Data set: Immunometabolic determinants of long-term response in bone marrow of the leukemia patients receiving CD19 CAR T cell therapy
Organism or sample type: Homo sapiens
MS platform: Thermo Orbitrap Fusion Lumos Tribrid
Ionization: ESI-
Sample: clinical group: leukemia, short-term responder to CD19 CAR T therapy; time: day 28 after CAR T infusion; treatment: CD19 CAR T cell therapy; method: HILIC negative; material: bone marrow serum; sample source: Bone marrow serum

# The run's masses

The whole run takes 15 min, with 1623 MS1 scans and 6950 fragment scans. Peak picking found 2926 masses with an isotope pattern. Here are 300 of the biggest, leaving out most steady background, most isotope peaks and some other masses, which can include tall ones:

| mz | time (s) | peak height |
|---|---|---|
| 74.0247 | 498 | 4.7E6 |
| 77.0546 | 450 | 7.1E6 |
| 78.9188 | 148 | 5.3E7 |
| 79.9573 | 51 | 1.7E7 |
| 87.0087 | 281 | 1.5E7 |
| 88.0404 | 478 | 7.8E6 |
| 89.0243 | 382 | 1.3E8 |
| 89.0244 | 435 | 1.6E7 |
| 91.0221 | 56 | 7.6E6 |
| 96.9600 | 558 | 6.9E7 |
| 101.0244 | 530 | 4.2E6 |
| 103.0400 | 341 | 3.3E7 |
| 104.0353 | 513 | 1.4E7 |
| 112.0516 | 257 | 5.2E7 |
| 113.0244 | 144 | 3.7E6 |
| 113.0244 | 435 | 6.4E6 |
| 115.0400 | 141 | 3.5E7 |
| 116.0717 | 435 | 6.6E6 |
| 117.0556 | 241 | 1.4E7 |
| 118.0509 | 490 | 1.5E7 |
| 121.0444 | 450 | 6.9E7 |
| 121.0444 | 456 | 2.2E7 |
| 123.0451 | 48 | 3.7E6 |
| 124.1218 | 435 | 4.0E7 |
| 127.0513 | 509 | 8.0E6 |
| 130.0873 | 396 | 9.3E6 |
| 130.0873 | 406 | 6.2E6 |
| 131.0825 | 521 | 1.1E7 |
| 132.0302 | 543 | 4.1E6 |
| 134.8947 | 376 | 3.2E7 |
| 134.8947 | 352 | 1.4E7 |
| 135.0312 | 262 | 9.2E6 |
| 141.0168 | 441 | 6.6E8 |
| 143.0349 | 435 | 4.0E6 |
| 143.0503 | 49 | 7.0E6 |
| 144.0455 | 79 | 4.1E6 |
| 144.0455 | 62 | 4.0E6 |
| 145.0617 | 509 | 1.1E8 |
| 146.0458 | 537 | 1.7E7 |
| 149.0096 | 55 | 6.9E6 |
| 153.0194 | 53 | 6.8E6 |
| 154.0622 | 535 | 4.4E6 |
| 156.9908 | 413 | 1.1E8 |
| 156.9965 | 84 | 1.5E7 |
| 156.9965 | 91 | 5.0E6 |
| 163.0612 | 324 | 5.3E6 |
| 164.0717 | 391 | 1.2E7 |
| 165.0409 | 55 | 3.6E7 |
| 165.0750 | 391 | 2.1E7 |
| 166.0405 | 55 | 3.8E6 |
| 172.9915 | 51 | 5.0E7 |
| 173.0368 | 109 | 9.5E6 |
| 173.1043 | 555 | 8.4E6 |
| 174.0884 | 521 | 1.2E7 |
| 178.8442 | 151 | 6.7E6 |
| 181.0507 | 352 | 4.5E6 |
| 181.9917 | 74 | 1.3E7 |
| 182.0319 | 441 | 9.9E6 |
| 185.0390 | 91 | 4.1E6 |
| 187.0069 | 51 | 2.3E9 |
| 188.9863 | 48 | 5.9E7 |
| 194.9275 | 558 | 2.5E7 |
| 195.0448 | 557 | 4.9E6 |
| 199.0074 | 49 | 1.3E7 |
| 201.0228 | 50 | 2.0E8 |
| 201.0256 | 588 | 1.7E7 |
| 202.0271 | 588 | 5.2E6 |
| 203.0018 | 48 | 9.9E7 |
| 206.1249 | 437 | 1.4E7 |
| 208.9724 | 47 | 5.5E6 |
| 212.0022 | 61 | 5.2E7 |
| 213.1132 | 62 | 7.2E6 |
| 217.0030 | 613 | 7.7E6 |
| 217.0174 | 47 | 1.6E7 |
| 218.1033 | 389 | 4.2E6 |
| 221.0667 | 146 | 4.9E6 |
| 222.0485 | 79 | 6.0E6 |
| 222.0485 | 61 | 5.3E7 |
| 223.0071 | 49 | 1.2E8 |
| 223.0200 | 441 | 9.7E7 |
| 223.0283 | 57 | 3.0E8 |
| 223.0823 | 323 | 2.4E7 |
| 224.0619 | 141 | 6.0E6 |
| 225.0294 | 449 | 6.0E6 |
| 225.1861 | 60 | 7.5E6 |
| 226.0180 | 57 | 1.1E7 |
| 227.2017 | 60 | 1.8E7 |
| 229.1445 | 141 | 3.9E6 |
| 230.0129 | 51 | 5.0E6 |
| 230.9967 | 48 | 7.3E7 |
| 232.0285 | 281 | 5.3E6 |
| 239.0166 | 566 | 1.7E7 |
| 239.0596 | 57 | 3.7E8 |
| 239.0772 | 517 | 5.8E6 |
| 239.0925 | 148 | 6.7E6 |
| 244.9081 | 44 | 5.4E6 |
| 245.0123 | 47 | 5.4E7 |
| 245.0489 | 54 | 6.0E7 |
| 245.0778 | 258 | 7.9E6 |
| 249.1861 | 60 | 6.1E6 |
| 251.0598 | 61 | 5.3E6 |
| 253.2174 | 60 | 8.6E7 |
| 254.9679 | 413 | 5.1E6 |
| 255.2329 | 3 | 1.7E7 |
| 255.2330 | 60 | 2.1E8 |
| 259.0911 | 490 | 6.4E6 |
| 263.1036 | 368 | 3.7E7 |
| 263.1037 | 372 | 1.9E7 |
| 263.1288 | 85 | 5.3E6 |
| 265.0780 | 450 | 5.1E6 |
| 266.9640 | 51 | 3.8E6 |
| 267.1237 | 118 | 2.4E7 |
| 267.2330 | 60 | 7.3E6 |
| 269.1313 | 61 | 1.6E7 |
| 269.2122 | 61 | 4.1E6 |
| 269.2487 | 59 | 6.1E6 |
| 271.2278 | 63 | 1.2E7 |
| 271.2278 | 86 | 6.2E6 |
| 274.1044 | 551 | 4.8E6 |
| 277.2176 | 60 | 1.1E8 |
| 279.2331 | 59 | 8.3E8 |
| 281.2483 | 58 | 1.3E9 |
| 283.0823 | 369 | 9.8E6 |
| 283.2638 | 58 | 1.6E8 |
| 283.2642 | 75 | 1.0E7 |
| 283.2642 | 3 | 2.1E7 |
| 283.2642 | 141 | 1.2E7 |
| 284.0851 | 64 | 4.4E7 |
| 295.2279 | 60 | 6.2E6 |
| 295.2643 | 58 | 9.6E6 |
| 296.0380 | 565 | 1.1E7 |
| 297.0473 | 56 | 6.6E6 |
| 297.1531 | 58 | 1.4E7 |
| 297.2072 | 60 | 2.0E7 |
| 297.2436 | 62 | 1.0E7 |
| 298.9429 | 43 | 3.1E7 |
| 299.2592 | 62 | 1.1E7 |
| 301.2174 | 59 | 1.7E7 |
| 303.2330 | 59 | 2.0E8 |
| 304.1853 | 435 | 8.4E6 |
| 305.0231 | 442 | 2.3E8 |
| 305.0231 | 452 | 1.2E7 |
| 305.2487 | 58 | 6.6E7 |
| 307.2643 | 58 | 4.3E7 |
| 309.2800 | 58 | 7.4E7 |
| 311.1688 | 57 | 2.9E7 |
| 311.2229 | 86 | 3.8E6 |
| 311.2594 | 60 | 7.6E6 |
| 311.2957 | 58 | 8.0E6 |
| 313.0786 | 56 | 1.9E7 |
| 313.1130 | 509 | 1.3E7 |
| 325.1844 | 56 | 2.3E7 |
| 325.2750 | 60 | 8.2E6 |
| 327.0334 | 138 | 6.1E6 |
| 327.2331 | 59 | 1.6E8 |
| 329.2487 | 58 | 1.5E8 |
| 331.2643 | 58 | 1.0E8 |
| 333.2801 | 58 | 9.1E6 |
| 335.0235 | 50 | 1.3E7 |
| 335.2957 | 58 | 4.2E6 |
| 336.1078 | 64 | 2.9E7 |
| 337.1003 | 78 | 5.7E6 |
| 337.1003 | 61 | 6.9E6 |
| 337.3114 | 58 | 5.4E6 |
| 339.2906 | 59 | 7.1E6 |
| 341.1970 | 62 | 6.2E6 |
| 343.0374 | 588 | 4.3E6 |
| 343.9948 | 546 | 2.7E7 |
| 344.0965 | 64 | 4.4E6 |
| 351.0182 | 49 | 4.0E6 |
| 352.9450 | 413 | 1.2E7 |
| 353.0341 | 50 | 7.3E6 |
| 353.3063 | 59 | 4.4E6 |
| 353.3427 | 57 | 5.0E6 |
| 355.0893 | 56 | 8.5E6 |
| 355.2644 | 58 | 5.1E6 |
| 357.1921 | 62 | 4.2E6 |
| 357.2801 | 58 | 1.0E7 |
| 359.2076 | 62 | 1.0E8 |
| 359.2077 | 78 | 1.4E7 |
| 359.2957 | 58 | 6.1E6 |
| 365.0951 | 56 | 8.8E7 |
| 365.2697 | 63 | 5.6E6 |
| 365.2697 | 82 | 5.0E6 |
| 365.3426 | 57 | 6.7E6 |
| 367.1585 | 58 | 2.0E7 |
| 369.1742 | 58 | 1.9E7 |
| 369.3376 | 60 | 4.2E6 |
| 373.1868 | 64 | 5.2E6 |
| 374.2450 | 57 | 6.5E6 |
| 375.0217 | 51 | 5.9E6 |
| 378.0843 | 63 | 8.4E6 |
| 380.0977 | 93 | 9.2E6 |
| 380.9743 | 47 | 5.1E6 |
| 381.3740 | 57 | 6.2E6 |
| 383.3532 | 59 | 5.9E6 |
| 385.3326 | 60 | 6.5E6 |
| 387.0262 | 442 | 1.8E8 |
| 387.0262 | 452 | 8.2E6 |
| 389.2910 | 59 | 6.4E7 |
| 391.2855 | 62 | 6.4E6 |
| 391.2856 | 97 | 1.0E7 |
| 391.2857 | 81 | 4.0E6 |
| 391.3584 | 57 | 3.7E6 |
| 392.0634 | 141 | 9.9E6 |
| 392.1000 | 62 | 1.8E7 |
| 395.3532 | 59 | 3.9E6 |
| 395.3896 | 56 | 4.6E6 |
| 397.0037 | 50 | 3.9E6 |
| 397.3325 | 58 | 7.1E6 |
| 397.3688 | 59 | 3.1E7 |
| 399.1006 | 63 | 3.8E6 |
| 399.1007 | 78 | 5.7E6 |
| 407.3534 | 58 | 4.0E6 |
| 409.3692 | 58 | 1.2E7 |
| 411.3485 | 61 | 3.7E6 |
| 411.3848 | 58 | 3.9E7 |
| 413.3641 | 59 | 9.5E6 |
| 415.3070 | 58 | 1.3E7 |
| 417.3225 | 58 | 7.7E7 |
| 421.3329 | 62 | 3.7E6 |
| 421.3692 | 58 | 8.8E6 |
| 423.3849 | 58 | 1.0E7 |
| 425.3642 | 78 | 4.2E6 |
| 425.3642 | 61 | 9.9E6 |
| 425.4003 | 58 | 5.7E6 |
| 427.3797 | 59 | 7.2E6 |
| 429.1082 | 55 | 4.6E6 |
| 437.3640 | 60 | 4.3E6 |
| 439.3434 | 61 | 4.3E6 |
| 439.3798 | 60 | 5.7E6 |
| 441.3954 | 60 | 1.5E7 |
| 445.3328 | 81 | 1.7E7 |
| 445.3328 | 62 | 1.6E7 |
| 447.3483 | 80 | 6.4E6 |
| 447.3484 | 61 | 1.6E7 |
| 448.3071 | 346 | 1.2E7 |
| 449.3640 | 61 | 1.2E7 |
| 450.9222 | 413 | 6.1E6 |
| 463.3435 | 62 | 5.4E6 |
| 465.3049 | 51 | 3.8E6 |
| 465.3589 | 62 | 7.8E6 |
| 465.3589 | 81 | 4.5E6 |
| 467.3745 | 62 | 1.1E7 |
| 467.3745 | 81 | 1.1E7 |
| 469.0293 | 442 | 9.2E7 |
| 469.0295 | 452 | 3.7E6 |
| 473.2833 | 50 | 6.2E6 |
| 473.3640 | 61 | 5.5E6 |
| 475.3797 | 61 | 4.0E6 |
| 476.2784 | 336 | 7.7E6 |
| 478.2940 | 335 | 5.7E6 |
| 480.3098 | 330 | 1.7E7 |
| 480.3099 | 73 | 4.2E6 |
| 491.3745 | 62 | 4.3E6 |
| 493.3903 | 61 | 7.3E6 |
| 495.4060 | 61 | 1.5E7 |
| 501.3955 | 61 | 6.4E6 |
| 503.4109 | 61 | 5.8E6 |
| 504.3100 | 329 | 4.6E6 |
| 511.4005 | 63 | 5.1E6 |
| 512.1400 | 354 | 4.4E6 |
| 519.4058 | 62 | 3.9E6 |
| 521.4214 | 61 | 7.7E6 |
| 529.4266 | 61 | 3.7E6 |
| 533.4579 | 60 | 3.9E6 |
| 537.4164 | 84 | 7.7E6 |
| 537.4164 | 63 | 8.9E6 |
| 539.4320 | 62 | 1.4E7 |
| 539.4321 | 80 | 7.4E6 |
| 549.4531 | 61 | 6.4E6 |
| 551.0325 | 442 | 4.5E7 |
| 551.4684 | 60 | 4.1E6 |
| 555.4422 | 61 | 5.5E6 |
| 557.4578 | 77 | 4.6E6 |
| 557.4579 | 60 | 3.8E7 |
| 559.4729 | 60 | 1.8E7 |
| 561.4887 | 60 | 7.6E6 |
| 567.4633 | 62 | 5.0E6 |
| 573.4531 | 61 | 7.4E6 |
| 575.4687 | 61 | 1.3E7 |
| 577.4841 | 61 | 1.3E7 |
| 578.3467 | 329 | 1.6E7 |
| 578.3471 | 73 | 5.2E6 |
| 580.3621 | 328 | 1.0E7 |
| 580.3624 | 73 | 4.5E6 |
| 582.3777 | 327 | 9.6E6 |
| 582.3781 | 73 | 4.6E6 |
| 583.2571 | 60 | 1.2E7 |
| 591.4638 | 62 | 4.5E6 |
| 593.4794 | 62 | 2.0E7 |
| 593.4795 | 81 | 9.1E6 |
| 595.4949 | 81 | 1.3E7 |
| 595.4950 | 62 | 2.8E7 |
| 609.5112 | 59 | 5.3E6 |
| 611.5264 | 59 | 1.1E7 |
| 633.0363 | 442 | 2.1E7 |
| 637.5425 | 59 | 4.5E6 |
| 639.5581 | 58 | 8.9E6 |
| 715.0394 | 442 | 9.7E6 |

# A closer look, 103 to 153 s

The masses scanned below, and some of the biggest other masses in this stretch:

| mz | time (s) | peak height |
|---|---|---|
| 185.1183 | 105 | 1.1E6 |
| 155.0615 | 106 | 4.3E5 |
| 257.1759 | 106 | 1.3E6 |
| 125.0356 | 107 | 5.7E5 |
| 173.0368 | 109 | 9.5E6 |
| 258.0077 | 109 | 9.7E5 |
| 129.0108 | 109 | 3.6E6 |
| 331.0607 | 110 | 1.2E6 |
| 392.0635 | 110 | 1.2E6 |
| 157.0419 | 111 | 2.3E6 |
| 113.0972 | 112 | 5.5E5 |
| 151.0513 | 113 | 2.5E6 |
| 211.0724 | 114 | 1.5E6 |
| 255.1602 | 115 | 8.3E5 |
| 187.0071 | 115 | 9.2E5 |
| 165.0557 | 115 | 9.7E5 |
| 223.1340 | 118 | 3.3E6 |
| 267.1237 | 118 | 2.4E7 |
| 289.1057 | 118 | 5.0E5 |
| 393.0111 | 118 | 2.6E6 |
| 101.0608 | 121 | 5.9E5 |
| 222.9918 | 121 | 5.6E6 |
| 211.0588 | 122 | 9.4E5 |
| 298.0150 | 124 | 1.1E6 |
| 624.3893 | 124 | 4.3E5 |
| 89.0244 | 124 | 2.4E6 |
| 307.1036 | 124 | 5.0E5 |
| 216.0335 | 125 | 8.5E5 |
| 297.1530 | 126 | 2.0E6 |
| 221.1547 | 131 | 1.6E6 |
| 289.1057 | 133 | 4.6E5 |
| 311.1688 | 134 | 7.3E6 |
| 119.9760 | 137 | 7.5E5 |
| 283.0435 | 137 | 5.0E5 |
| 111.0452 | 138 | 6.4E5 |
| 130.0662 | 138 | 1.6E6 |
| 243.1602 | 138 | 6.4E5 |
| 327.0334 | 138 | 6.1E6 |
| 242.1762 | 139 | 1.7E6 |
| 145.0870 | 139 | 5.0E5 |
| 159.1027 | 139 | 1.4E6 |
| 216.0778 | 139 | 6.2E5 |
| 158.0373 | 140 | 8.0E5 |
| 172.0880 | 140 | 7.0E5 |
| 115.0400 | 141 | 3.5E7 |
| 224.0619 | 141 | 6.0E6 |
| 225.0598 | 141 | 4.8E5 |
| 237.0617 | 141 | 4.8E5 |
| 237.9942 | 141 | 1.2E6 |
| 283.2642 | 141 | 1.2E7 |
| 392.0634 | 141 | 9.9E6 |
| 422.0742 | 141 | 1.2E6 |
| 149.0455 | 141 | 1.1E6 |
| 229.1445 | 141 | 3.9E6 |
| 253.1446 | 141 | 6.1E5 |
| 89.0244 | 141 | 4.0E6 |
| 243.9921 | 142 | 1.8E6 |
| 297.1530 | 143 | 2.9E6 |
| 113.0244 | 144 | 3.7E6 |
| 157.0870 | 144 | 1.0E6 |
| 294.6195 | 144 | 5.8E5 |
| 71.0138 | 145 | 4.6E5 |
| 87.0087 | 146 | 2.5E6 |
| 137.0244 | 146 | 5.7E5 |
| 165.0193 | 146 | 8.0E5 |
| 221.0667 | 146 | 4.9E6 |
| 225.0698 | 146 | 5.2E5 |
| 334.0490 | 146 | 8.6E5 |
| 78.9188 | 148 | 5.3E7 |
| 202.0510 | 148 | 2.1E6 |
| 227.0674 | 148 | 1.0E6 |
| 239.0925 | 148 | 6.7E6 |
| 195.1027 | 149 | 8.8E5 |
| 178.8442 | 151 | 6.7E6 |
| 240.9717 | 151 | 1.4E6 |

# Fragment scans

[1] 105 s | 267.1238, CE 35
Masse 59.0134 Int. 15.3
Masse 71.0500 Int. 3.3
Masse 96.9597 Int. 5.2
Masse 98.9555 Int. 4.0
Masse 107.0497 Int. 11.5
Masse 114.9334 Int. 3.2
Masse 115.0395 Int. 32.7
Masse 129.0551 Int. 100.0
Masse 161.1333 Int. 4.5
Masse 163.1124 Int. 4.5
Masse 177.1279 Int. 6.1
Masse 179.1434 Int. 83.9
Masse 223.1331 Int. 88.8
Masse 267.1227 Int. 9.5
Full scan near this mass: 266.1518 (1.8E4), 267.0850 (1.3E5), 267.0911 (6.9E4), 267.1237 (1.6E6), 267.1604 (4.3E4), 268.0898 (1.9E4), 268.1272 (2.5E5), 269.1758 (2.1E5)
Ion C14H19O5-, likely [M-H]- of C14H20O5; structure open. Estimated probability 0.99.
Fragment ions: m/z 267.1227 C14H19O5- precursor | m/z 223.1331 C13H19O3- (CO2 lost) | m/z 179.1434 C12H19O- (C2O4 lost) | m/z 177.1279 C12H17O- (C2H2O4 lost) | m/z 163.1124 C11H15O- | m/z 161.1333 C12H17- | m/z 129.0551 C6H9O3- | m/z 115.0395 C5H7O3- | m/z 107.0497 C7H7O- | m/z 59.0134 C2H3O2-
Structure candidates for C14H20O5 [M-H]-, most likely first: CCCCCc1oc(CCC(=O)O)c(C(=O)O)c1C 43% | 2-(2-carboxyethyl)-4,5-dipropylfuran-3-carboxylic acid, CCCc1oc(CCC(=O)O)c(C(=O)O)c1CCC 4% | not listed 53%

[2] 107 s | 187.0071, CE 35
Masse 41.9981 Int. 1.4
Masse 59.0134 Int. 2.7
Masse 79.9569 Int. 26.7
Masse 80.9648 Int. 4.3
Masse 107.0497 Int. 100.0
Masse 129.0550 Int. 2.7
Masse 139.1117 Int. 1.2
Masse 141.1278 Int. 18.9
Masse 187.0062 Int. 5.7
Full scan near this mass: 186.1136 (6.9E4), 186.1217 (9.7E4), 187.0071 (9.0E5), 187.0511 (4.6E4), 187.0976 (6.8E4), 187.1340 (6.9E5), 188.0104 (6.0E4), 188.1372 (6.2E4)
Ion C7H7O4S-, likely [M-H]- of C7H8O4S; structure open. Estimated probability 0.98.
Fragment ions: m/z 187.0062 C7H7O4S- precursor | m/z 107.0497 C7H7O- (SO3 lost) | m/z 80.9648 HO3S-
Structure candidates for C7H8O4S [M-H]-, most likely first: p-Cresol sulfate, Cc1ccc(OS(=O)(=O)O)cc1 47% | o-cresol sulfate, Cc1ccccc1OS(=O)(=O)O 5% | not listed 48%

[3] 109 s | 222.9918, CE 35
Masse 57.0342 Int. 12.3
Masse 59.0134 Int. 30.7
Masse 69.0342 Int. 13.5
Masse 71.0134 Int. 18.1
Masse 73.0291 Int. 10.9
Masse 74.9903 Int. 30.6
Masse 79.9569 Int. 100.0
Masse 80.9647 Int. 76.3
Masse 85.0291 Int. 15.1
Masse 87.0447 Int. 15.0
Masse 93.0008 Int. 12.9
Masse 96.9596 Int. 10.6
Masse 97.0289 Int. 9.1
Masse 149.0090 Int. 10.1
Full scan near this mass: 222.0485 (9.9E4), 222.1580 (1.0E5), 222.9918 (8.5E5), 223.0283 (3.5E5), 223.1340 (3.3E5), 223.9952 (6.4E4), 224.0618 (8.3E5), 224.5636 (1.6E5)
Ion C6H7O7S-, likely [M-H]- of C6H8O7S; structure open. Estimated probability 0.96.
Fragment ions: m/z 149.0090 C4H5O6- (C2H2OS lost) | m/z 97.0289 C5H5O2- | m/z 96.9596 HO4S- | m/z 93.0008 C2H5O2S- | m/z 87.0447 C4H7O2- | m/z 85.0291 C4H5O2- | m/z 80.9647 HO3S- | m/z 74.9903 C2H3OS- | m/z 73.0291 C3H5O2- | m/z 71.0134 C3H3O2- | m/z 69.0342 C4H5O- | m/z 59.0134 C2H3O2- | m/z 57.0342 C3H5O-

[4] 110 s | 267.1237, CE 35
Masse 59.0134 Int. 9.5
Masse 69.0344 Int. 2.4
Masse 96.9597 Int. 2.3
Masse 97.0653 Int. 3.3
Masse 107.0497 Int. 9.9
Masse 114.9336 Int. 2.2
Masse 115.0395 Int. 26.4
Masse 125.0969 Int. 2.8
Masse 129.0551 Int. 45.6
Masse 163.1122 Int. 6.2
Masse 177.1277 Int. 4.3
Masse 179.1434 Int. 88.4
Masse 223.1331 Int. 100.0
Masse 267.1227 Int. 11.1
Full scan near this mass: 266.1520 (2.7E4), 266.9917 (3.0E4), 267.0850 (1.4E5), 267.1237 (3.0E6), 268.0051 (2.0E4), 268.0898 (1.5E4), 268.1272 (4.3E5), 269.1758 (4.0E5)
Ion C14H19O5-, likely [M-H]- of C14H20O5; structure open. Estimated probability 0.99.
Fragment ions: m/z 267.1227 C14H19O5- precursor | m/z 223.1331 C13H19O3- (CO2 lost) | m/z 179.1434 C12H19O- (C2O4 lost) | m/z 177.1277 C12H17O- (C2H2O4 lost) | m/z 163.1122 C11H15O- | m/z 129.0551 C6H9O3- | m/z 115.0395 C5H7O3- | m/z 107.0497 C7H7O- | m/z 59.0134 C2H3O2-
Structure candidates for C14H20O5 [M-H]-, most likely first: CCCCCc1oc(CCC(=O)O)c(C(=O)O)c1C 43% | 2-(2-carboxyethyl)-4,5-dipropylfuran-3-carboxylic acid, CCCc1oc(CCC(=O)O)c(C(=O)O)c1CCC 4% | not listed 53%

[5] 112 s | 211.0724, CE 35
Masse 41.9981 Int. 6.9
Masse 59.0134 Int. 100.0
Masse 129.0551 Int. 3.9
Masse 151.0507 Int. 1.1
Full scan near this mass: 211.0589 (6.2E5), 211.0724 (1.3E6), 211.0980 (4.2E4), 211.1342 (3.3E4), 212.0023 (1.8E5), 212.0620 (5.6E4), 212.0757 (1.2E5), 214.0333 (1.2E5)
Ion C9H11N2O4-, likely [M-H]- of C9H12N2O4; structure open. Estimated probability 0.93.
Fragment ions: m/z 59.0134 C2H3O2- | m/z 41.9981 CNO-
Structure candidates for C9H12N2O4 [M-H]-, most likely first: 2-(6-methyl-2,4-dioxo-1H-pyrimidin-5-yl)ethyl acetate, CC(=O)OCCc1c(C)[nH]c(=O)[nH]c1=O 15% | not listed 85%

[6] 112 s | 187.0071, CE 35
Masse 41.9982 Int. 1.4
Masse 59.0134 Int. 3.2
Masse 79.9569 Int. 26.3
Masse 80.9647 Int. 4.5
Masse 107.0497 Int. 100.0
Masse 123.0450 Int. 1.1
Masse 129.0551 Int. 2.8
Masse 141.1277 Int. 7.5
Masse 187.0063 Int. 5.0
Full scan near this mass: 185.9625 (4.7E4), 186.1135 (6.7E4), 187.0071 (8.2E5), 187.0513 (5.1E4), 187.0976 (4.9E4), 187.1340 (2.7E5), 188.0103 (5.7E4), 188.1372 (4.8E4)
Ion C7H7O4S-, likely [M-H]- of C7H8O4S; structure open. Estimated probability 0.99.
Fragment ions: m/z 187.0063 C7H7O4S- precursor | m/z 107.0497 C7H7O- (SO3 lost) | m/z 80.9647 HO3S-
Structure candidates for C7H8O4S [M-H]-, most likely first: p-Cresol sulfate, Cc1ccc(OS(=O)(=O)O)cc1 47% | o-cresol sulfate, Cc1ccccc1OS(=O)(=O)O 5% | not listed 48%

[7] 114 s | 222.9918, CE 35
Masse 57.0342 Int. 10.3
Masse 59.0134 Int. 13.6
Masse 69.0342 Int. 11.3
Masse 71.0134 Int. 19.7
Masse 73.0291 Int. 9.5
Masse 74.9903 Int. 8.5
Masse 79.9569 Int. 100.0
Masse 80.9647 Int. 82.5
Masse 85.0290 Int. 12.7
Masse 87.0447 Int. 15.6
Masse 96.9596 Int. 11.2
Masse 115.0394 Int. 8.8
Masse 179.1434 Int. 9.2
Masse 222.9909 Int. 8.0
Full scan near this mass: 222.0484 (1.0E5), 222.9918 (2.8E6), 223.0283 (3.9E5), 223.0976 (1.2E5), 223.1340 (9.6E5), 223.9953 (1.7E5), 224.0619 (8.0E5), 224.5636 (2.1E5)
Ion C6H7O7S-, likely [M-H]- of C6H8O7S; structure open. Estimated probability 0.98.
Fragment ions: m/z 222.9909 C6H7O7S- precursor | m/z 115.0394 C5H7O3- | m/z 96.9596 HO4S- | m/z 87.0447 C4H7O2- | m/z 85.0290 C4H5O2- | m/z 80.9647 HO3S- | m/z 74.9903 C2H3OS- | m/z 73.0291 C3H5O2- | m/z 71.0134 C3H3O2- | m/z 69.0342 C4H5O- | m/z 59.0134 C2H3O2- | m/z 57.0342 C3H5O-

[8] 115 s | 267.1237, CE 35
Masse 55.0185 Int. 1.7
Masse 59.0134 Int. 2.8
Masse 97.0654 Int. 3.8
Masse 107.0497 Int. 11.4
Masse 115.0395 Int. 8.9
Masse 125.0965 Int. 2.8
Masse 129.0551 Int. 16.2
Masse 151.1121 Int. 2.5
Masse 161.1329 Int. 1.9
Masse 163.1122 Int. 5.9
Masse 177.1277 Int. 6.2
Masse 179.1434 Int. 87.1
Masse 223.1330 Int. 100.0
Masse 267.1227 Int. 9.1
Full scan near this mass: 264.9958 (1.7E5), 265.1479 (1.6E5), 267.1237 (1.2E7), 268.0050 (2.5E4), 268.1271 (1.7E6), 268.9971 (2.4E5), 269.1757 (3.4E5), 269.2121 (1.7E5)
Ion C14H19O5-, likely [M-H]- of C14H20O5; structure open. Estimated probability 0.99.
Fragment ions: m/z 267.1227 C14H19O5- precursor | m/z 223.1330 C13H19O3- (CO2 lost) | m/z 179.1434 C12H19O- (C2O4 lost) | m/z 177.1277 C12H17O- (C2H2O4 lost) | m/z 163.1122 C11H15O- | m/z 129.0551 C6H9O3- | m/z 115.0395 C5H7O3- | m/z 107.0497 C7H7O-
Structure candidates for C14H20O5 [M-H]-, most likely first: CCCCCc1oc(CCC(=O)O)c(C(=O)O)c1C 43% | 2-(2-carboxyethyl)-4,5-dipropylfuran-3-carboxylic acid, CCCc1oc(CCC(=O)O)c(C(=O)O)c1CCC 4% | not listed 53%

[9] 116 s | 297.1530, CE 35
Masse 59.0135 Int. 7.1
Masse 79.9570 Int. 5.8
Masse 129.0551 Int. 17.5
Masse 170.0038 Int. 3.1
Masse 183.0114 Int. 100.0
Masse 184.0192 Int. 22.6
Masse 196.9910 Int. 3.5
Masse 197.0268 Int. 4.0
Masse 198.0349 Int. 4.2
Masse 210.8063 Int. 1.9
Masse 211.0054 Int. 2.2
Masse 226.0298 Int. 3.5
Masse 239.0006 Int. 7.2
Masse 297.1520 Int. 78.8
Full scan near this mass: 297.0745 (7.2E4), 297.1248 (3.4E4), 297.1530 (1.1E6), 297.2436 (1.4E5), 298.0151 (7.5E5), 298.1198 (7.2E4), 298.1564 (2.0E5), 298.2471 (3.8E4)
Ion C16H25O3S-, likely [M-H]- of C16H26O3S; structure open. Estimated probability 0.96.
Fragment ions: m/z 297.1520 C16H25O3S- precursor | m/z 184.0192 C8H8O3S-• | m/z 183.0114 C8H7O3S- | m/z 129.0551 C6H9O3- | m/z 59.0135 C2H3O2-
Structure candidates for C16H26O3S [M-H]-, most likely first: 4-decan-3-ylbenzenesulfonic acid, CCCCCCCC(CC)c1ccc(S(=O)(=O)O)cc1 11% | 4-decan-2-ylbenzenesulfonic acid, CCCCCCCCC(C)c1ccc(S(=O)(=O)O)cc1 7% | 4-decylbenzenesulfonic acid, CCCCCCCCCCc1ccc(S(=O)(=O)O)cc1 5% | 4-decan-5-ylbenzenesulfonic acid, CCCCCC(CCCC)c1ccc(S(=O)(=O)O)cc1 4% | C10-LAS, CCCCCCC(CCC)c1ccc(S(=O)(=O)O)cc1 4% | not listed 69%

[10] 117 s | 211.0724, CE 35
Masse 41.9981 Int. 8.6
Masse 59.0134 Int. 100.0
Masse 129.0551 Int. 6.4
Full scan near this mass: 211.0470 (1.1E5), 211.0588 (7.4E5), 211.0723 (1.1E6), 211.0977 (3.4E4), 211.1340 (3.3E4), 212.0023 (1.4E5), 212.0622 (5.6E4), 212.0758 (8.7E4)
Ion C9H11N2O4-, likely [M-H]- of C9H12N2O4; structure open. Estimated probability 0.93.
Fragment ions: m/z 129.0551 C6H9O3- (C3H2N2O lost) | m/z 59.0134 C2H3O2- | m/z 41.9981 CNO-
Structure candidates for C9H12N2O4 [M-H]-, most likely first: 2-(6-methyl-2,4-dioxo-1H-pyrimidin-5-yl)ethyl acetate, CC(=O)OCCc1c(C)[nH]c(=O)[nH]c1=O 15% | not listed 85%

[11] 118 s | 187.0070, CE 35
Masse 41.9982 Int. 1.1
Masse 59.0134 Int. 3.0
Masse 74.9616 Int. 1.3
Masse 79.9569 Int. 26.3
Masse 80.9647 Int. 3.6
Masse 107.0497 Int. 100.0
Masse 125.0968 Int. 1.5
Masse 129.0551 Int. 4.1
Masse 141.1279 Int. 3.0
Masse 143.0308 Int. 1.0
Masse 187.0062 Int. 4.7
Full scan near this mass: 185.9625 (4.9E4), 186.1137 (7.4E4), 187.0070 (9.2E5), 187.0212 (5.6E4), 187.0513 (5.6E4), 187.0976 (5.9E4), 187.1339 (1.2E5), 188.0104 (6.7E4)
Ion C7H7O4S-, likely [M-H]- of C7H8O4S; structure open. Estimated probability 0.99.
Fragment ions: m/z 187.0062 C7H7O4S- precursor | m/z 107.0497 C7H7O- (SO3 lost)
Structure candidates for C7H8O4S [M-H]-, most likely first: p-Cresol sulfate, Cc1ccc(OS(=O)(=O)O)cc1 47% | o-cresol sulfate, Cc1ccccc1OS(=O)(=O)O 5% | not listed 48%

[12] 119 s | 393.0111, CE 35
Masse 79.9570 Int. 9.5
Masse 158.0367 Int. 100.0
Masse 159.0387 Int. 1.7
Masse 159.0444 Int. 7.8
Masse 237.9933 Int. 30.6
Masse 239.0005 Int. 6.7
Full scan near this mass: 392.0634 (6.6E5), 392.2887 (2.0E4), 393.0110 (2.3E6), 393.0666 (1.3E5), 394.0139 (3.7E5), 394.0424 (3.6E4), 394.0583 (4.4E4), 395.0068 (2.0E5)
Candidate ion formulas, none certain: C17H13O7S2-, score 0.30.

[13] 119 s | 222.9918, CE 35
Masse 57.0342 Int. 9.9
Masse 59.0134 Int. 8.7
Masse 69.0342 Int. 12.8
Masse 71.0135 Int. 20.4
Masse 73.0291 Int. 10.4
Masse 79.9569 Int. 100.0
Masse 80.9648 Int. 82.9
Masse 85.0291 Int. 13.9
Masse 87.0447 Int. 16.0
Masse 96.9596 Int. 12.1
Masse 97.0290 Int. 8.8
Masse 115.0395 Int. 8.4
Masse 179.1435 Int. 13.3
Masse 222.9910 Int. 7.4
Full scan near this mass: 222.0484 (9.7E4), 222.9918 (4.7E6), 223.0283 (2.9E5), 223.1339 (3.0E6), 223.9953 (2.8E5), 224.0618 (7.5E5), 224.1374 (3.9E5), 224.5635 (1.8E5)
Ion C6H7O7S-, likely [M-H]- of C6H8O7S; structure open. Estimated probability 0.98.
Fragment ions: m/z 222.9910 C6H7O7S- precursor | m/z 115.0395 C5H7O3- | m/z 97.0290 C5H5O2- | m/z 96.9596 HO4S- | m/z 87.0447 C4H7O2- | m/z 85.0291 C4H5O2- | m/z 80.9648 HO3S- | m/z 73.0291 C3H5O2- | m/z 71.0135 C3H3O2- | m/z 69.0342 C4H5O- | m/z 59.0134 C2H3O2- | m/z 57.0342 C3H5O-

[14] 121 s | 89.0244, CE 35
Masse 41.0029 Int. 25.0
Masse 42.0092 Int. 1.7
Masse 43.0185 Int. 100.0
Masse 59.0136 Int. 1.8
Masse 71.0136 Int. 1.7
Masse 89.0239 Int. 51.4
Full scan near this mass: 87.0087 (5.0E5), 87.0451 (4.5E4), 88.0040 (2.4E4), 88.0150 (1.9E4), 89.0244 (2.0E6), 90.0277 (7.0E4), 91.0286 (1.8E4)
The ion is C3H5O3-. Estimated probability 1.00.
Fragment ions: m/z 89.0239 C3H5O3- precursor | m/z 43.0185 C2H3O- (CH2O2 lost) | m/z 41.0029 C2HO- (CH4O2 lost)

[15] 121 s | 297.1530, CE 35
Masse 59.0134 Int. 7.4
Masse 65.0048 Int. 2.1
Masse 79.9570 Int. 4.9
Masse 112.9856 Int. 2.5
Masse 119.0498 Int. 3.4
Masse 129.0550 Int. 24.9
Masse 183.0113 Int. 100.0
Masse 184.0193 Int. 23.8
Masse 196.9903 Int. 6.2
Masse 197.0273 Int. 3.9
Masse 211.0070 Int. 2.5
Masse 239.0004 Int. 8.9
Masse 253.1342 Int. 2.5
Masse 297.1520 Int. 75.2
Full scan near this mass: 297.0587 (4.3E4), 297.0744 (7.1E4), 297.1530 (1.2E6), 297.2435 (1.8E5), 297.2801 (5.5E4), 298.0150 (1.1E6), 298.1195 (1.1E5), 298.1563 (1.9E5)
Ion C16H25O3S-, likely [M-H]- of C16H26O3S; structure open. Estimated probability 0.95. Class: Benzene and substituted derivatives.
Fragment ions: m/z 297.1520 C16H25O3S- precursor | m/z 184.0193 C8H8O3S-• | m/z 183.0113 C8H7O3S- | m/z 129.0550 C6H9O3- | m/z 59.0134 C2H3O2-
Structure candidates for C16H26O3S [M-H]-, most likely first: 4-decan-3-ylbenzenesulfonic acid, CCCCCCCC(CC)c1ccc(S(=O)(=O)O)cc1 11% | 4-decan-2-ylbenzenesulfonic acid, CCCCCCCCC(C)c1ccc(S(=O)(=O)O)cc1 7% | 4-decylbenzenesulfonic acid, CCCCCCCCCCc1ccc(S(=O)(=O)O)cc1 5% | 4-decan-5-ylbenzenesulfonic acid, CCCCCC(CCCC)c1ccc(S(=O)(=O)O)cc1 4% | C10-LAS, CCCCCCC(CCC)c1ccc(S(=O)(=O)O)cc1 4% | not listed 69%

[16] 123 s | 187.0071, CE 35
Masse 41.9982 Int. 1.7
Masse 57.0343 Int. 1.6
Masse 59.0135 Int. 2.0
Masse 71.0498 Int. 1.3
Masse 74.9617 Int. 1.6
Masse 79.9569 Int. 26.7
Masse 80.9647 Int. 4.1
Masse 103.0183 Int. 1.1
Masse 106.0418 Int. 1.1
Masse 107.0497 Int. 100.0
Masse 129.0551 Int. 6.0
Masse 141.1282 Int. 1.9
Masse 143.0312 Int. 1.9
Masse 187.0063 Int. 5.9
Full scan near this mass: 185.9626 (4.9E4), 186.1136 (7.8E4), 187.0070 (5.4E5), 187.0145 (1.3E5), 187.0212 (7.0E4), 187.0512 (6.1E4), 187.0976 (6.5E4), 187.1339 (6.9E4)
Ion C7H7O4S-, likely [M-H]- of C7H8O4S; structure open. Estimated probability 0.99.
Fragment ions: m/z 187.0063 C7H7O4S- precursor | m/z 107.0497 C7H7O- (SO3 lost) | m/z 80.9647 HO3S-
Structure candidates for C7H8O4S [M-H]-, most likely first: p-Cresol sulfate, Cc1ccc(OS(=O)(=O)O)cc1 47% | o-cresol sulfate, Cc1ccccc1OS(=O)(=O)O 5% | not listed 48%

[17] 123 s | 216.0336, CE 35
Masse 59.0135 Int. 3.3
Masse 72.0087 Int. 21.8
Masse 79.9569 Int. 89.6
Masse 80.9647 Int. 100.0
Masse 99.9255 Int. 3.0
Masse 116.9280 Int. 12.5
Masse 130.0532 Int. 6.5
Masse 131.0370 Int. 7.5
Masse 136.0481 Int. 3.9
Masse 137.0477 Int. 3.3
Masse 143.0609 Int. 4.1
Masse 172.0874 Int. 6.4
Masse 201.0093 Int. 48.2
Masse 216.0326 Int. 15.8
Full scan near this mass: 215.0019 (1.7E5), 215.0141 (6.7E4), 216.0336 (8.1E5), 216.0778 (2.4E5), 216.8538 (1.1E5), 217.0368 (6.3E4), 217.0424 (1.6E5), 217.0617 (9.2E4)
Ion C8H10NO4S-, likely [M-H]- of C8H11NO4S; structure open. Estimated probability 0.98.
Fragment ions: m/z 216.0326 C8H10NO4S- precursor | m/z 201.0093 C7H7NO4S-• | m/z 80.9647 HO3S- | m/z 72.0087 C2H2NO2-

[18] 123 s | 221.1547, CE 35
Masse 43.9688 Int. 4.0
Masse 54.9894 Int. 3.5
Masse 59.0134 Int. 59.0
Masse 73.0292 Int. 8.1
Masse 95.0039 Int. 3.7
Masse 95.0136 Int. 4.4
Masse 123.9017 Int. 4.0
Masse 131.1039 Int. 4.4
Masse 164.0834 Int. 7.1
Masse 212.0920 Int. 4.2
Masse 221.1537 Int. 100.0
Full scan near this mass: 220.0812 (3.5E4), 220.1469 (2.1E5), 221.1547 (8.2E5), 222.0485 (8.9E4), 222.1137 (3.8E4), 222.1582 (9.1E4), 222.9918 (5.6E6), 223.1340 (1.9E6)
Ion C14H21O2-, likely [M-H]- of C14H22O2; structure open. Estimated probability 0.96.
Fragment ions: m/z 221.1537 C14H21O2- precursor | m/z 164.0834 C10H12O2-• | m/z 95.0136 C5H3O2- | m/z 73.0292 C3H5O2- | m/z 59.0134 C2H3O2-
Structure candidates for C14H22O2 [M-H]-, most likely first: 2,5-Di-tert-butylhydroquinone, CC(C)(C)c1cc(O)c(C(C)(C)C)cc1O 33% | 2,6-Di-tert-butylhydroquinone, CC(C)(C)c1cc(O)cc(C(C)(C)C)c1O 14% | not listed 53%

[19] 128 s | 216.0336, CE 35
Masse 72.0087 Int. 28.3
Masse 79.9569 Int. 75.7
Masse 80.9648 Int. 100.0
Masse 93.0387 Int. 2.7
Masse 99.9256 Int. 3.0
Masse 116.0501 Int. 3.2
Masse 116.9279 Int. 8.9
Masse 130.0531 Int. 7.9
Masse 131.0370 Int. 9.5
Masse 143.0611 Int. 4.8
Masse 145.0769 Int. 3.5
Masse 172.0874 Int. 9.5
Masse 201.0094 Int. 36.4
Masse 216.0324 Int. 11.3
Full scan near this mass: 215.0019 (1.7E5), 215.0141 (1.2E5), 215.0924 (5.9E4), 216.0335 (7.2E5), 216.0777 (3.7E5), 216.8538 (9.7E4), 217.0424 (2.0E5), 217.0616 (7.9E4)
Ion C8H10NO4S-, likely [M-H]- of C8H11NO4S; structure open. Estimated probability 0.98.
Fragment ions: m/z 216.0324 C8H10NO4S- precursor | m/z 201.0094 C7H7NO4S-• | m/z 80.9648 HO3S- | m/z 72.0087 C2H2NO2-

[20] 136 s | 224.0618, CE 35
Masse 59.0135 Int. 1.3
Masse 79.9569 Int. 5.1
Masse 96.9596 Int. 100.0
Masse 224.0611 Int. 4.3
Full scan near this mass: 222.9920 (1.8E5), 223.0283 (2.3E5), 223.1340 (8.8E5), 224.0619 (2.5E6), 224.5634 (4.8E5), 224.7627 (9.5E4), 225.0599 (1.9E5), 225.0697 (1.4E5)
Reads as multiply charged ion. This ion alone may not settle the call. Estimated probability 0.90.

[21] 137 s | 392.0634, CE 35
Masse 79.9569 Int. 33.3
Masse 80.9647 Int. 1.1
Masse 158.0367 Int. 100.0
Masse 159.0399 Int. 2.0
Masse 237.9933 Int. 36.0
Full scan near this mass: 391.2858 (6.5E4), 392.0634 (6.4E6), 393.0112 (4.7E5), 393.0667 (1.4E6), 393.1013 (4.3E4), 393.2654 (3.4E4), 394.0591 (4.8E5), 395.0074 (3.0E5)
Ion C18H18NO5S2-, likely [M-H]- of C18H19NO5S2; structure open. Estimated probability 0.78.
Fragment ions: m/z 237.9933 C10H6O5S-• | m/z 158.0367 C10H6O2-•
Structure candidates for C18H19NO5S2 [M-H]-, most likely first: CNCCC(Oc1cccc2c(OS(=O)(=O)O)cccc12)c1cccs1 (in silico) 15% | not listed 85%

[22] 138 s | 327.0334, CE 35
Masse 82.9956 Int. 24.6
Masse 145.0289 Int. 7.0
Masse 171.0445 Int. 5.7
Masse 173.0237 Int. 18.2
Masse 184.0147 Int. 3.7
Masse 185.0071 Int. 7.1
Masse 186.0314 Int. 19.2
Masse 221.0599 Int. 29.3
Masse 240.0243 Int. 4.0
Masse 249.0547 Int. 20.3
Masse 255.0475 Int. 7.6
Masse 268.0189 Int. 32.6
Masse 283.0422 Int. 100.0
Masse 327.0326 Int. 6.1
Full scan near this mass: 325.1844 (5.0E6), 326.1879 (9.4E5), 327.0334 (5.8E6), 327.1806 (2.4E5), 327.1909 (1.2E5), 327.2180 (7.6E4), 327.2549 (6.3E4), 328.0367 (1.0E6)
C17H11O5S- fits the precursor's mass; [M-H]- of C17H12O5S. Structure not assigned.
Fragment ions: m/z 327.0326 C17H11O5S- precursor | m/z 283.0422 C16H11O3S- (CO2 lost) | m/z 268.0189 C15H8O3S-• | m/z 255.0475 C15H11O2S- (C2O3 lost) | m/z 249.0547 C16H9O3- (CH2O2S lost) | m/z 221.0599 C15H9O2- | m/z 186.0314 C11H6O3-• | m/z 171.0445 C11H7O2- | m/z 145.0289 C9H5O2- | m/z 82.9956 C4H3S-

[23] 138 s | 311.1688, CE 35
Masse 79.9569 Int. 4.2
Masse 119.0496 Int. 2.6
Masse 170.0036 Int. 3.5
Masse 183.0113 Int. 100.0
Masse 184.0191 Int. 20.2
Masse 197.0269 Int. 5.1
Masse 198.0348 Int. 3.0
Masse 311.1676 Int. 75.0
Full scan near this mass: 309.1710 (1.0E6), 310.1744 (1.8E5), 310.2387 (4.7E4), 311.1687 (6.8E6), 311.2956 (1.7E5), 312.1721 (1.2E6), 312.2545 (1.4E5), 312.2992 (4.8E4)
Ion C17H27O3S-, likely [M-H]- of C17H28O3S; structure open. Estimated probability 0.99.
Fragment ions: m/z 311.1676 C17H27O3S- precursor | m/z 197.0269 C9H9O3S- | m/z 184.0191 C8H8O3S-• | m/z 183.0113 C8H7O3S-
Structure candidates for C17H28O3S [M-H]-, most likely first: 4-undecan-3-ylbenzenesulfonic acid, CCCCCCCCC(CC)c1ccc(S(=O)(=O)O)cc1 13% | 4-undecan-6-ylbenzenesulfonic acid, CCCCCC(CCCCC)c1ccc(S(=O)(=O)O)cc1 11% | C11-LAS, CCCCCCC(CCCC)c1ccc(S(=O)(=O)O)cc1 7% | 4-undecan-2-ylbenzenesulfonic acid, CCCCCCCCCC(C)c1ccc(S(=O)(=O)O)cc1 7% | not listed 62%

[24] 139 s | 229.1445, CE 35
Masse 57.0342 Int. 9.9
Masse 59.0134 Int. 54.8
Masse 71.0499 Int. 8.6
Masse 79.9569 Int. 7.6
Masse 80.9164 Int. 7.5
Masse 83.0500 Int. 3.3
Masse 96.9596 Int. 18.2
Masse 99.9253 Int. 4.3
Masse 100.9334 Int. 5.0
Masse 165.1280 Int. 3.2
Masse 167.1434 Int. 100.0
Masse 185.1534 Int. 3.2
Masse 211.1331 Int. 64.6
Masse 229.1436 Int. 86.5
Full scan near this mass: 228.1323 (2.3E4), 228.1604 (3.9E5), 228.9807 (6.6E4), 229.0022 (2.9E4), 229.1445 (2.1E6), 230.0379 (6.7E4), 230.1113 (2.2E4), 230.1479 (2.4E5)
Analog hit: Undecanedioic acid | O=C(O)CCCCCCCCCC(=O)O | [M-H]- | delta +14.0157 | +CH2. That gives C12H22O4 ([M-H]-). The formula is firmer than the structure.
Fragment ions: m/z 229.1436 C12H21O4- precursor | m/z 211.1331 C12H19O3- (H2O lost) | m/z 185.1534 C11H21O2- (CO2 lost) | m/z 167.1434 C11H19O- (CH2O3 lost) | m/z 165.1280 C11H17O- (CH2O2 + H2O lost) | m/z 83.0500 C5H7O- | m/z 71.0499 C4H7O- | m/z 57.0342 C3H5O-

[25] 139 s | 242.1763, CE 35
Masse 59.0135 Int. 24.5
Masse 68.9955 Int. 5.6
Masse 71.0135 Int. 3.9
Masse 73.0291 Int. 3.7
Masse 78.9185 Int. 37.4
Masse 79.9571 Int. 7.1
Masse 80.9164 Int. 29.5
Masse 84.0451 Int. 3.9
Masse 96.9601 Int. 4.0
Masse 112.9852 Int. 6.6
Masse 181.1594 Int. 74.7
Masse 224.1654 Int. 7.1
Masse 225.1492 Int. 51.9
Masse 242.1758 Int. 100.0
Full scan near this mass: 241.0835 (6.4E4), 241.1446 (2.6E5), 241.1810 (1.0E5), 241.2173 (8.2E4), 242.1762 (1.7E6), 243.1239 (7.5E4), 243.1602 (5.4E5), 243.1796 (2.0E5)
Ion C13H24NO3-, likely [M-H]- of C13H25NO3; structure open. Estimated probability 0.97.
Fragment ions: m/z 242.1758 C13H24NO3- precursor | m/z 225.1492 C13H21O3- (NH3 lost) | m/z 224.1654 C13H22NO2- (H2O lost) | m/z 181.1594 C12H21O- (CH3NO2 lost) | m/z 84.0451 C4H6NO- | m/z 73.0291 C3H5O2- | m/z 71.0135 C3H3O2- | m/z 59.0135 C2H3O2-
Structure candidates for C13H25NO3 [M-H]-, most likely first: 13-amino-13-oxotridecanoic acid, NC(=O)CCCCCCCCCCCC(=O)O (in silico) 15% | 3-(2-amino-2-oxoethyl)-6-methyl-5-propan-2-ylheptanoic acid, CC(C)C(CC(CC(N)=O)CC(=O)O)C(C)C 4% | not listed 81%

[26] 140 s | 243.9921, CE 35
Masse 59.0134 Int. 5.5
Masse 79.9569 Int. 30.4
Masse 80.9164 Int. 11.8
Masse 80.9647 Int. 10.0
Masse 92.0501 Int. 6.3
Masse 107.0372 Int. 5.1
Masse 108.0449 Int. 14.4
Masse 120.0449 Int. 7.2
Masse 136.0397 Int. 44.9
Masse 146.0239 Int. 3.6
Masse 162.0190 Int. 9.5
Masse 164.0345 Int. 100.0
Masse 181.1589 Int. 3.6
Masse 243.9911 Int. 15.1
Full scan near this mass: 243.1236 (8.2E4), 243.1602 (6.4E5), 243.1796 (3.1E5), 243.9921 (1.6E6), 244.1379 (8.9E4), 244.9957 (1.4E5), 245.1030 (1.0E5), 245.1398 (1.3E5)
Ion C8H6NO6S-, likely [M-H]- of C8H7NO6S; structure open. Estimated probability 0.98.
Fragment ions: m/z 243.9911 C8H6NO6S- precursor | m/z 164.0345 C8H6NO3- (SO3 lost) | m/z 136.0397 C7H6NO2- | m/z 120.0449 C7H6NO- | m/z 108.0449 C6H6NO- | m/z 92.0501 C6H6N- | m/z 80.9647 HO3S- | m/z 59.0134 C2H3O2-

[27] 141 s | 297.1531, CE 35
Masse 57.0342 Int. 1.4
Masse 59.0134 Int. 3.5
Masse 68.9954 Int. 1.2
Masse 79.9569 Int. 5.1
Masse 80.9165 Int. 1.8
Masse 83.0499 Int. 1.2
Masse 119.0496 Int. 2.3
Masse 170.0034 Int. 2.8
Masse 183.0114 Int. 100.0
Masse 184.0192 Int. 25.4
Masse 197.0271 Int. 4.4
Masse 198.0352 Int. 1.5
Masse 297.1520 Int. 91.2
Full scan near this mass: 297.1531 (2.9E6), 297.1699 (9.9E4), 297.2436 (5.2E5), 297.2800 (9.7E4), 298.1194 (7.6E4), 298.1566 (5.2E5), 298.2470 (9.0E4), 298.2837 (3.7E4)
Ion C16H25O3S-, likely [M-H]- of C16H26O3S; structure open. Estimated probability 0.99.
Fragment ions: m/z 297.1520 C16H25O3S- precursor | m/z 197.0271 C9H9O3S- | m/z 184.0192 C8H8O3S-• | m/z 183.0114 C8H7O3S-
Structure candidates for C16H26O3S [M-H]-, most likely first: 4-decan-3-ylbenzenesulfonic acid, CCCCCCCC(CC)c1ccc(S(=O)(=O)O)cc1 12% | 4-decan-2-ylbenzenesulfonic acid, CCCCCCCCC(C)c1ccc(S(=O)(=O)O)cc1 7% | 4-decylbenzenesulfonic acid, CCCCCCCCCCc1ccc(S(=O)(=O)O)cc1 5% | 4-decan-5-ylbenzenesulfonic acid, CCCCCC(CCCC)c1ccc(S(=O)(=O)O)cc1 4% | C10-LAS, CCCCCCC(CCC)c1ccc(S(=O)(=O)O)cc1 4% | not listed 68%

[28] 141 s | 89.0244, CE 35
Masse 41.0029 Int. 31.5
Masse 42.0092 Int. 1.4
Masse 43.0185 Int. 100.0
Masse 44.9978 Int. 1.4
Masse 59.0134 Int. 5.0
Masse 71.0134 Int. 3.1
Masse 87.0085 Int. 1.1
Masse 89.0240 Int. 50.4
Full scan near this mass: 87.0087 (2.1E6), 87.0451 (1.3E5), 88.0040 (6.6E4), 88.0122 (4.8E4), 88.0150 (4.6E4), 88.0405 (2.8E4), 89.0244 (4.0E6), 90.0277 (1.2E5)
The ion is C3H5O3-. Estimated probability 1.00.
Fragment ions: m/z 89.0240 C3H5O3- precursor | m/z 59.0134 C2H3O2- (CH2O lost) | m/z 43.0185 C2H3O- (CH2O2 lost) | m/z 41.0029 C2HO- (CH4O2 lost)

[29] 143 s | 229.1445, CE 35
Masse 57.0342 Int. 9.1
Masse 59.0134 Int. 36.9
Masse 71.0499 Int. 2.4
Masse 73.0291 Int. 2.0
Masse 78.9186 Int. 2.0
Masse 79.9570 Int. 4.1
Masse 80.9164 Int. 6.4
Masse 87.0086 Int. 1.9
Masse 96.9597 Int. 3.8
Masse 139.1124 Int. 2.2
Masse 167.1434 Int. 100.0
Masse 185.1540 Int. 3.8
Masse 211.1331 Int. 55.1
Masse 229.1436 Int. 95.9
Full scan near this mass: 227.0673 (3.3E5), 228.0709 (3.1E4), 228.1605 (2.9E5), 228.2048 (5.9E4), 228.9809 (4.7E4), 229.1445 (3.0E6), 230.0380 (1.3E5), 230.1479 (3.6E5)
Ion C12H21O4-, likely [M-H]- of C12H22O4; structure open. Estimated probability 0.99. Class: Fatty Acyls.
Fragment ions: m/z 229.1436 C12H21O4- precursor | m/z 211.1331 C12H19O3- (H2O lost) | m/z 167.1434 C11H19O- (CH2O3 lost) | m/z 59.0134 C2H3O2- | m/z 57.0342 C3H5O-

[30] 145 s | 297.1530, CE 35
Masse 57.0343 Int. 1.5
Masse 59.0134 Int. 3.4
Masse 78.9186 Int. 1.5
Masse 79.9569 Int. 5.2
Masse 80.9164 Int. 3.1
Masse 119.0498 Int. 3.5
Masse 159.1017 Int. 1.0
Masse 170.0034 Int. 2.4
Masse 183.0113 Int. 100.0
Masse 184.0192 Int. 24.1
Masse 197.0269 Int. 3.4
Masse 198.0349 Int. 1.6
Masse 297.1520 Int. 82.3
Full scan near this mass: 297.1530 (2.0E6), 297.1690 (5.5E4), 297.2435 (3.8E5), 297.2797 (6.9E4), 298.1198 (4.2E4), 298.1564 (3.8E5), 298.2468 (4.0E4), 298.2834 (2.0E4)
Ion C16H25O3S-, likely [M-H]- of C16H26O3S; structure open. Estimated probability 0.99.
Fragment ions: m/z 297.1520 C16H25O3S- precursor | m/z 184.0192 C8H8O3S-• | m/z 183.0113 C8H7O3S-
Structure candidates for C16H26O3S [M-H]-, most likely first: 4-decan-3-ylbenzenesulfonic acid, CCCCCCCC(CC)c1ccc(S(=O)(=O)O)cc1 12% | 4-decan-2-ylbenzenesulfonic acid, CCCCCCCCC(C)c1ccc(S(=O)(=O)O)cc1 7% | 4-decylbenzenesulfonic acid, CCCCCCCCCCc1ccc(S(=O)(=O)O)cc1 5% | 4-decan-5-ylbenzenesulfonic acid, CCCCCC(CCCC)c1ccc(S(=O)(=O)O)cc1 4% | C10-LAS, CCCCCCC(CCC)c1ccc(S(=O)(=O)O)cc1 4% | not listed 68%

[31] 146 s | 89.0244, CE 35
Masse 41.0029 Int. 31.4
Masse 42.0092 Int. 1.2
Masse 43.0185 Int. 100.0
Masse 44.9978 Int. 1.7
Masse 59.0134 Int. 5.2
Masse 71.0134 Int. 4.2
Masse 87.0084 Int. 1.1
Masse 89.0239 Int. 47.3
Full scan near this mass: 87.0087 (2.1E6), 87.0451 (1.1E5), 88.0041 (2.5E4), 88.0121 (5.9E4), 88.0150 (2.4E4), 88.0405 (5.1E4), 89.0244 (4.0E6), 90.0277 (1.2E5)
The ion is C3H5O3-. Estimated probability 1.00.
Fragment ions: m/z 89.0239 C3H5O3- precursor | m/z 71.0134 C3H3O2- (H2O lost) | m/z 59.0134 C2H3O2- (CH2O lost) | m/z 43.0185 C2H3O- (CH2O2 lost) | m/z 41.0029 C2HO- (CH4O2 lost)

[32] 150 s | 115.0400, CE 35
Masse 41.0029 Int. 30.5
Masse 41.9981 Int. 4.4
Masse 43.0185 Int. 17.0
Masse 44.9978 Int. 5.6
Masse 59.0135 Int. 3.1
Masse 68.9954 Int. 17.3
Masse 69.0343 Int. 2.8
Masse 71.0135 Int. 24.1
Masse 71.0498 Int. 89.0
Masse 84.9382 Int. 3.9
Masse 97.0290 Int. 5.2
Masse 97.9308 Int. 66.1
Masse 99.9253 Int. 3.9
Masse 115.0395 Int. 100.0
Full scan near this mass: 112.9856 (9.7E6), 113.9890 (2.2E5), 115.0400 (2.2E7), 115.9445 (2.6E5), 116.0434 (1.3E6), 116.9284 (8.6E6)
The ion is C5H7O3-. Estimated probability 0.98.
Fragment ions: m/z 115.0395 C5H7O3- precursor | m/z 97.0290 C5H5O2- (H2O lost) | m/z 71.0498 C4H7O- (CO2 lost) | m/z 71.0135 C3H3O2- (C2H4O lost) | m/z 44.9978 CHO2- (C4H6O lost) | m/z 43.0185 C2H3O- (C3H4O2 lost) | m/z 41.0029 C2HO- (C3H6O2 lost)

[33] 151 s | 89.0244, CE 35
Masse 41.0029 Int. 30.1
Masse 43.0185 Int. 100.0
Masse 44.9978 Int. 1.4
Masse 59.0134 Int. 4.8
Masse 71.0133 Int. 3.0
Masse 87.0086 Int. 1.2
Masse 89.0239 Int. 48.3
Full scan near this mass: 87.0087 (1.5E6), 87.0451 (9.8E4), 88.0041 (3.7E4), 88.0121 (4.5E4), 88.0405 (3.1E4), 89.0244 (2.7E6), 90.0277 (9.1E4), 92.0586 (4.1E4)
The ion is C3H5O3-. Estimated probability 1.00.
Fragment ions: m/z 89.0239 C3H5O3- precursor | m/z 59.0134 C2H3O2- (CH2O lost) | m/z 43.0185 C2H3O- (CH2O2 lost) | m/z 41.0029 C2HO- (CH4O2 lost)

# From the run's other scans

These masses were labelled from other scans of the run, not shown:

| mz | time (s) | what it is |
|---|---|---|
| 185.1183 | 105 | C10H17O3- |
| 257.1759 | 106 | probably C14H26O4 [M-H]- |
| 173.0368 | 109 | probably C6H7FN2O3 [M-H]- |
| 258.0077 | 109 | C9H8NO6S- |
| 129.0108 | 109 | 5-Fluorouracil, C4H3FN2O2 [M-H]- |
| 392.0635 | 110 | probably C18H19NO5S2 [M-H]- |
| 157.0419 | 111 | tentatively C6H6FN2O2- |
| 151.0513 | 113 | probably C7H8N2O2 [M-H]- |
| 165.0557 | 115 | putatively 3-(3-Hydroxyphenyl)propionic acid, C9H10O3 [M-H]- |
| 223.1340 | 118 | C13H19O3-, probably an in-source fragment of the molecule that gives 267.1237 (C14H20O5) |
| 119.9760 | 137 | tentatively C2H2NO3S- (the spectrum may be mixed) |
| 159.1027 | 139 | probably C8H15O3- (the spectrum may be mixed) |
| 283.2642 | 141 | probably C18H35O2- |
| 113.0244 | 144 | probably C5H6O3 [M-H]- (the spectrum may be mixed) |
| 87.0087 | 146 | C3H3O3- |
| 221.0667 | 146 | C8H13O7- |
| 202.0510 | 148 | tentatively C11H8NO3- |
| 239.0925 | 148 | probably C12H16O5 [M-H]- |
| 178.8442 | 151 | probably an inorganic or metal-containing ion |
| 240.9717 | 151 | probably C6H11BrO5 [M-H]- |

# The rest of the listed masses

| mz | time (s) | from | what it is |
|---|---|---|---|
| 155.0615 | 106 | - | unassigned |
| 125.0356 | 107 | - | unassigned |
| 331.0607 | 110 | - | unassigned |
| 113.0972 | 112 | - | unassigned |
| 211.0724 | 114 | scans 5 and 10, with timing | probably [M+CH3COO]- of the molecule that gives 151.0513 (C7H8N2O2) |
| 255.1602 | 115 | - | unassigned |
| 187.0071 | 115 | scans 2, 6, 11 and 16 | probably C7H8O4S [M-H]- |
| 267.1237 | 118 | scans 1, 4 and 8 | probably C14H20O5 [M-H]- |
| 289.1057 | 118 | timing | probably [M+Na-2H]- of the molecule that gives 267.1237 (C14H20O5) |
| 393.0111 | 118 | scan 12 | unassigned |
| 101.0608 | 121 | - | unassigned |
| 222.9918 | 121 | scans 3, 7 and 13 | probably C6H8O7S [M-H]- |
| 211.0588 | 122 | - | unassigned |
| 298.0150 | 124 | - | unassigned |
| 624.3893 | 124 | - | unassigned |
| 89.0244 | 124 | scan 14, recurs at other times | C3H5O3- (perhaps background, or a peak's tail) |
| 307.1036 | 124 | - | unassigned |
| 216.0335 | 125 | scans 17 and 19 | probably C8H11NO4S [M-H]- |
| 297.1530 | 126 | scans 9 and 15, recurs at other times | probably C16H26O3S [M-H]- (perhaps background, or a peak's tail) |
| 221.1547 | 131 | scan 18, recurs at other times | probably C14H22O2 [M-H]- (perhaps background, or a peak's tail) |
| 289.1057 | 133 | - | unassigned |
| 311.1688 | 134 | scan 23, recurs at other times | probably C17H28O3S [M-H]- (perhaps background, or a peak's tail) |
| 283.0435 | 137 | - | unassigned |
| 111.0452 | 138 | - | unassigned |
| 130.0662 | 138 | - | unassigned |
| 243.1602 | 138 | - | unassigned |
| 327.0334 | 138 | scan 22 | probably C17H12O5S [M-H]- |
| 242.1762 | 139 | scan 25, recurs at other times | probably C13H25NO3 [M-H]- (perhaps background, or a peak's tail) |
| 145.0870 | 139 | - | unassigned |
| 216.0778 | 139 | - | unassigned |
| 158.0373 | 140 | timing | probably an in-source fragment of the molecule that gives 392.0634 (C18H19NO5S2) |
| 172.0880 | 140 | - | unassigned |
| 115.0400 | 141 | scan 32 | C5H7O3- |
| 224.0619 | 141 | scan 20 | probably a multiply charged ion |
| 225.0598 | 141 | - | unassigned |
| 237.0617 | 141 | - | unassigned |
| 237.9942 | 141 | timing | probably an in-source fragment of the molecule that gives 392.0634 (C18H19NO5S2) |
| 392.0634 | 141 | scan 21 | probably C18H19NO5S2 [M-H]- |
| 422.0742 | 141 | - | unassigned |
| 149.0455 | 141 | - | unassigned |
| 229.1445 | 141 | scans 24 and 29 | probably C12H22O4 [M-H]- |
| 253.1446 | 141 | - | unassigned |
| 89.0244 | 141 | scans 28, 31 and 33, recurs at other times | C3H5O3- (perhaps background, or a peak's tail) |
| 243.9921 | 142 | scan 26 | probably C8H7NO6S [M-H]- |
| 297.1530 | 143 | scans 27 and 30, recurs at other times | probably C16H26O3S [M-H]- (perhaps background, or a peak's tail) |
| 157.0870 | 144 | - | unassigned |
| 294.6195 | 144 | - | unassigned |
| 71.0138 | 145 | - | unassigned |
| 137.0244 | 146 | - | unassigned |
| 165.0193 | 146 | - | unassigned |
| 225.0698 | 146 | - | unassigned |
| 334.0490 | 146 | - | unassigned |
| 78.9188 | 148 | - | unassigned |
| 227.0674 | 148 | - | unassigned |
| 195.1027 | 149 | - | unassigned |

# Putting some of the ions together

- At 113 s, 2 masses probably come from one molecule, C7H8N2O2: 151.0513 [M-H]- and 211.0724 [M+CH3COO]-.
- At 118 s, 3 masses probably come from one molecule, C14H20O5: 267.1237 [M-H]-, 289.1057 [M+Na-2H]- and 223.1340 fragment.
- At 141 s, 3 masses probably come from one molecule, C18H19NO5S2: 392.0634 [M-H]-, 158.0373 fragment and 237.9942 fragment.